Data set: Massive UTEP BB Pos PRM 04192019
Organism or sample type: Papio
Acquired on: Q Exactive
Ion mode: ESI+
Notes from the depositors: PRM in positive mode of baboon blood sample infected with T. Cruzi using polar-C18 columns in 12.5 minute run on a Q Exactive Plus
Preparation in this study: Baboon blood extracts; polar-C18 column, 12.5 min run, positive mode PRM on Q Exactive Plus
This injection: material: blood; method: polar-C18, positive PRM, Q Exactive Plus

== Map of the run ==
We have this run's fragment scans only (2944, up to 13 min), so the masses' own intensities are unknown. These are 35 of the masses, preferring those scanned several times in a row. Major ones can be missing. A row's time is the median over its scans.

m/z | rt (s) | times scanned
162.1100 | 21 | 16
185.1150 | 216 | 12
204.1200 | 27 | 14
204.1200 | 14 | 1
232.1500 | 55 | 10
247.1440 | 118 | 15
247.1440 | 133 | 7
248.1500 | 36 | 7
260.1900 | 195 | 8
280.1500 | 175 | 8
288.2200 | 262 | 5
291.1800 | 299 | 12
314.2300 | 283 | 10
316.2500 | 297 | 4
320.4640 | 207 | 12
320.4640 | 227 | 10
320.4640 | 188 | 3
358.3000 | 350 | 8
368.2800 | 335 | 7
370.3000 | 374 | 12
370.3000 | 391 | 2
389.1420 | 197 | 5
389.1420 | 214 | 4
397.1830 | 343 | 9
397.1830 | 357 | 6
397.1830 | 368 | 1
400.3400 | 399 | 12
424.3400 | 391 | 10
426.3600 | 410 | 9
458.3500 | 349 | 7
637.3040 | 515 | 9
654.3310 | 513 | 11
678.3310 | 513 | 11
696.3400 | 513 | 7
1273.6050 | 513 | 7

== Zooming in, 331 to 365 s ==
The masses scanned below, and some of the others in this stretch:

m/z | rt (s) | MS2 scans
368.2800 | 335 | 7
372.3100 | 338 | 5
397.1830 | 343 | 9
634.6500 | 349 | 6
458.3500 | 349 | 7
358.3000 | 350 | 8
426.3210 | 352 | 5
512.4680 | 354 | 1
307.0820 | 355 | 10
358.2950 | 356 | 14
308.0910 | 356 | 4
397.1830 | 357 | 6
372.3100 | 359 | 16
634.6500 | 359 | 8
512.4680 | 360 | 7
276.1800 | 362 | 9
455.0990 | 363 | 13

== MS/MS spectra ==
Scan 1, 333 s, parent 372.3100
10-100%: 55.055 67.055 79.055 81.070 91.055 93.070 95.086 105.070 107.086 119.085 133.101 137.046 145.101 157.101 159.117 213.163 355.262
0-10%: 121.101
Best ion formula, uncertain: C21H42NO4+. A better scan would help confirm this.
Peaks: m/z 55.055 C4H7+; m/z 67.055 C5H7+; m/z 79.055 C6H7+; m/z 81.070 C6H9+; m/z 91.055 C7H7+; m/z 93.070 C7H9+; m/z 95.086 C7H11+; m/z 105.070 C8H9+; m/z 107.086 C8H11+; m/z 119.085 C9H11+; m/z 121.101 C9H13+; m/z 133.101 C10H13+; m/z 145.101 C11H13+; m/z 157.101 C12H13+; m/z 159.117 C12H15+

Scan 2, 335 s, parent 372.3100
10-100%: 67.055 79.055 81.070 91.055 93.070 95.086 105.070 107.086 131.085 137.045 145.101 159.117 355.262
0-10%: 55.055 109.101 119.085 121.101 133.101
Best ion formula, uncertain: C21H42NO4+. A better scan would help confirm this.
Peaks: m/z 55.055 C4H7+; m/z 67.055 C5H7+; m/z 79.055 C6H7+; m/z 81.070 C6H9+; m/z 91.055 C7H7+; m/z 93.070 C7H9+; m/z 95.086 C7H11+; m/z 105.070 C8H9+; m/z 107.086 C8H11+; m/z 109.101 C8H13+; m/z 119.085 C9H11+; m/z 121.101 C9H13+; m/z 131.085 C10H11+; m/z 133.101 C10H13+; m/z 145.101 C11H13+; m/z 159.117 C12H15+

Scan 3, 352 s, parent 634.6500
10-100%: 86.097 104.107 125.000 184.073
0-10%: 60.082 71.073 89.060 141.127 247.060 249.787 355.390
By mass alone: 104.107 C5H14NO+, 89.060 C4H9O2+, 86.097 C5H12N+, 60.082 C3H10N+.

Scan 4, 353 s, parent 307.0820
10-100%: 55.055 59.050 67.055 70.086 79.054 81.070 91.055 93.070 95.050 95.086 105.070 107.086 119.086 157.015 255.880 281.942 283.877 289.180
Best ion formula, uncertain: C16H11N4O3+. This spectrum alone may not be enough to confirm it.

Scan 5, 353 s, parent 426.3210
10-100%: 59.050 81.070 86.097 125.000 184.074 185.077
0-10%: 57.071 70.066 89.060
By mass alone: 89.060 C4H9O2+, 86.097 C5H12N+, 81.070 C6H9+, 70.066 C4H8N+, 59.050 C3H7O+, 57.071 C4H9+.

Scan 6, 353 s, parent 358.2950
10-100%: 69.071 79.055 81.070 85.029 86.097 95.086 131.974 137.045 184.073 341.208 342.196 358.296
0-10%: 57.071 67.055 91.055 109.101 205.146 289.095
Best ion formula, uncertain: C20H40NO4+.
Peaks: m/z 57.071 C4H9+; m/z 67.055 C5H7+; m/z 69.071 C5H9+; m/z 79.055 C6H7+; m/z 81.070 C6H9+; m/z 85.029 C4H5O2+; m/z 86.097 C5H12N+; m/z 91.055 C7H7+; m/z 95.086 C7H11+; m/z 109.101 C8H13+; m/z 358.296 C20H40NO4+ (precursor)

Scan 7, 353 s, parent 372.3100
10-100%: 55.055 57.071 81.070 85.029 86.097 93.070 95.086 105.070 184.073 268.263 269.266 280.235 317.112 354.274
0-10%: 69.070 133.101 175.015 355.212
Best ion formula, uncertain: C21H42NO4+. Class: Fatty Acyls. A better scan would help confirm this.
Peaks: m/z 55.055 C4H7+; m/z 57.071 C4H9+; m/z 69.070 C5H9+; m/z 81.070 C6H9+; m/z 85.029 C4H5O2+; m/z 86.097 C5H12N+; m/z 93.070 C7H9+; m/z 95.086 C7H11+; m/z 105.070 C8H9+; m/z 133.101 C10H13+; m/z 268.263 C17H34NO+

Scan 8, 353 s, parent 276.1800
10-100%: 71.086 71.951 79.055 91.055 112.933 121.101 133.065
Best ion formula, uncertain: C13H26NO5+. A better scan would help confirm this.
Peaks: m/z 71.086 C5H11+; m/z 79.055 C6H7+; m/z 91.055 C7H7+; m/z 121.101 C9H13+; m/z 133.065 C9H9O+

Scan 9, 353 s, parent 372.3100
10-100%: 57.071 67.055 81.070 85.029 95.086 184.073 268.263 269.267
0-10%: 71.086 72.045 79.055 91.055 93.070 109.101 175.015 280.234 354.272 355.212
The ion is C21H42NO4+. A better scan would help confirm this.

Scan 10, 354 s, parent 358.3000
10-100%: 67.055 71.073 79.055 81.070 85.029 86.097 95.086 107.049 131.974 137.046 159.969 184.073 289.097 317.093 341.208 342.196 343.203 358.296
By mass alone: 95.086 C7H11+, 86.097 C5H12N+, 85.029 C4H5O2+, 81.070 C6H9+, 79.055 C6H7+, 67.055 C5H7+.

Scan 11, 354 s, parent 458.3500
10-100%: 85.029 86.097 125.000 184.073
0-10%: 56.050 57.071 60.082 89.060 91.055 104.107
By mass alone: 104.107 C5H14NO+, 91.055 C7H7+, 86.097 C5H12N+, 85.029 C4H5O2+, 60.082 C3H10N+, 57.071 C4H9+, 56.050 C3H6N+.

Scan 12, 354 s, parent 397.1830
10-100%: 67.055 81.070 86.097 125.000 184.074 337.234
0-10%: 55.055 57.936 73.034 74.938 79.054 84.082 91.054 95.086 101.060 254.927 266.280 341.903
By mass alone: 95.086 C7H11+, 91.054 C7H7+, 86.097 C5H12N+, 84.082 C5H10N+, 81.070 C6H9+, 79.054 C6H7+, 67.055 C5H7+, 55.055 C4H7+.

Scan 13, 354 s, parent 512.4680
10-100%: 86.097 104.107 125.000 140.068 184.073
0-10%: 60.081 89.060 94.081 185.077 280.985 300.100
By mass alone: 104.107 C5H14NO+, 89.060 C4H9O2+, 86.097 C5H12N+, 60.081 C3H10N+.

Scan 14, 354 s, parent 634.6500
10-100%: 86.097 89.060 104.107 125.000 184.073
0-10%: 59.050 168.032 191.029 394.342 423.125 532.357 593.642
By mass alone: 104.107 C5H14NO+, 89.060 C4H9O2+, 86.097 C5H12N+, 59.050 C3H7O+.

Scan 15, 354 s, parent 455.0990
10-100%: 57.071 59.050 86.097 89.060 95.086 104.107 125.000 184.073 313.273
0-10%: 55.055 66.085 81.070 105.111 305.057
By mass alone: 104.107 C5H14NO+, 95.086 C7H11+, 89.060 C4H9O2+, 86.097 C5H12N+, 81.070 C6H9+, 59.050 C3H7O+, 57.071 C4H9+, 55.055 C4H7+.

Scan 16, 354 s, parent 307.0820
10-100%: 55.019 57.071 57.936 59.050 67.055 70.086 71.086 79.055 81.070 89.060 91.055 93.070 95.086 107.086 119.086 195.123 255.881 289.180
By mass alone: 119.086 C9H11+, 107.086 C8H11+, 95.086 C7H11+, 93.070 C7H9+, 91.055 C7H7+, 89.060 C4H9O2+, 81.070 C6H9+, 79.055 C6H7+, 71.086 C5H11+, 67.055 C5H7+, 59.050 C3H7O+, 57.071 C4H9+, 55.019 C3H3O+.

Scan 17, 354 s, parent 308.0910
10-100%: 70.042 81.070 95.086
Best ion formula, uncertain: C16H15NNaO4+. This ion alone may not settle the call.
Peaks: m/z 81.070 C6H9+; m/z 95.086 C7H11+

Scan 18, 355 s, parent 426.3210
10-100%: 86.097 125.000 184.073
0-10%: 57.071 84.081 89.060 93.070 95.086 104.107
By mass alone: 104.107 C5H14NO+, 95.086 C7H11+, 89.060 C4H9O2+, 86.097 C5H12N+, 84.081 C5H10N+, 57.071 C4H9+.

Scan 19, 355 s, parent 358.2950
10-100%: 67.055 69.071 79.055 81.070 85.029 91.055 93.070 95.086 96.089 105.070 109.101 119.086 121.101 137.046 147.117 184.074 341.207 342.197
Best ion formula, uncertain: C20H40NO4+. A better scan would help confirm this.
Peaks: m/z 67.055 C5H7+; m/z 69.071 C5H9+; m/z 79.055 C6H7+; m/z 81.070 C6H9+; m/z 85.029 C4H5O2+; m/z 91.055 C7H7+; m/z 93.070 C7H9+; m/z 95.086 C7H11+; m/z 105.070 C8H9+; m/z 109.101 C8H13+; m/z 119.086 C9H11+; m/z 121.101 C9H13+; m/z 147.117 C11H15+

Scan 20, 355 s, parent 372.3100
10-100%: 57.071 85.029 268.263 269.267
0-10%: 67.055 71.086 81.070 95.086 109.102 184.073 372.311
Best ion formula, uncertain: C21H42NO4+. A better scan would help confirm this.

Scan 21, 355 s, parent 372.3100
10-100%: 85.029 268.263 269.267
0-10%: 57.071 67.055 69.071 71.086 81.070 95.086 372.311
Best ion formula, uncertain: C21H42NO4+. A better scan would help confirm this.

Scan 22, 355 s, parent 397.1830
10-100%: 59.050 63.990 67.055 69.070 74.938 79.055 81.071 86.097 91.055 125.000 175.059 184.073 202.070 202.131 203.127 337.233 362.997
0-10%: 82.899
By mass alone: 91.055 C7H7+, 86.097 C5H12N+, 81.071 C6H9+, 79.055 C6H7+, 69.070 C5H9+, 67.055 C5H7+, 59.050 C3H7O+.

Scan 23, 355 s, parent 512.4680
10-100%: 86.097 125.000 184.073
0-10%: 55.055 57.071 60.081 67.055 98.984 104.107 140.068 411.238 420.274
By mass alone: 104.107 C5H14NO+, 86.097 C5H12N+.

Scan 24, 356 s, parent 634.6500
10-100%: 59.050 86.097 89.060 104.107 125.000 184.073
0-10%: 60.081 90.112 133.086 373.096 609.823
By mass alone: 104.107 C5H14NO+, 89.060 C4H9O2+, 86.097 C5H12N+, 60.081 C3H10N+, 59.050 C3H7O+.

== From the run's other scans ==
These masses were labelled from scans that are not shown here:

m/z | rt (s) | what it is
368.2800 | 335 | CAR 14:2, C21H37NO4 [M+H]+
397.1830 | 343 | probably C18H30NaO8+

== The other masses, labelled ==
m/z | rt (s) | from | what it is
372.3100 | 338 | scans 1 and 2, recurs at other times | tentatively C21H42NO4+ (perhaps background, or a peak's tail)
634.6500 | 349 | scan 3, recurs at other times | not assigned (perhaps background, or a peak's tail)
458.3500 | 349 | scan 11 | not assigned
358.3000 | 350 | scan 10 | not assigned
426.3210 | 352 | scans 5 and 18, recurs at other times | not assigned (perhaps background, or a peak's tail)
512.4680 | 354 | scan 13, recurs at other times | not assigned (perhaps background, or a peak's tail)
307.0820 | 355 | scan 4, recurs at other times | tentatively C16H11N4O3+ (perhaps background, or a peak's tail)
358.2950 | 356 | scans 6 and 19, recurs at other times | tentatively C20H40NO4+ (perhaps background, or a peak's tail)
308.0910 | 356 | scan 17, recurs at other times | tentatively C16H15NNaO4+ (perhaps background, or a peak's tail)
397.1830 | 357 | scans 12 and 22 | not assigned
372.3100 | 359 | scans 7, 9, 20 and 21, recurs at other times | tentatively C21H42NO4+ (perhaps background, or a peak's tail)
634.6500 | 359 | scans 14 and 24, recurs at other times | not assigned (perhaps background, or a peak's tail)
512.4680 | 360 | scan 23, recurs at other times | not assigned (perhaps background, or a peak's tail)
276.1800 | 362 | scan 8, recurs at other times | tentatively C13H26NO5+ (perhaps background, or a peak's tail)
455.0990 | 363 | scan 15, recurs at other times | not assigned (perhaps background, or a peak's tail)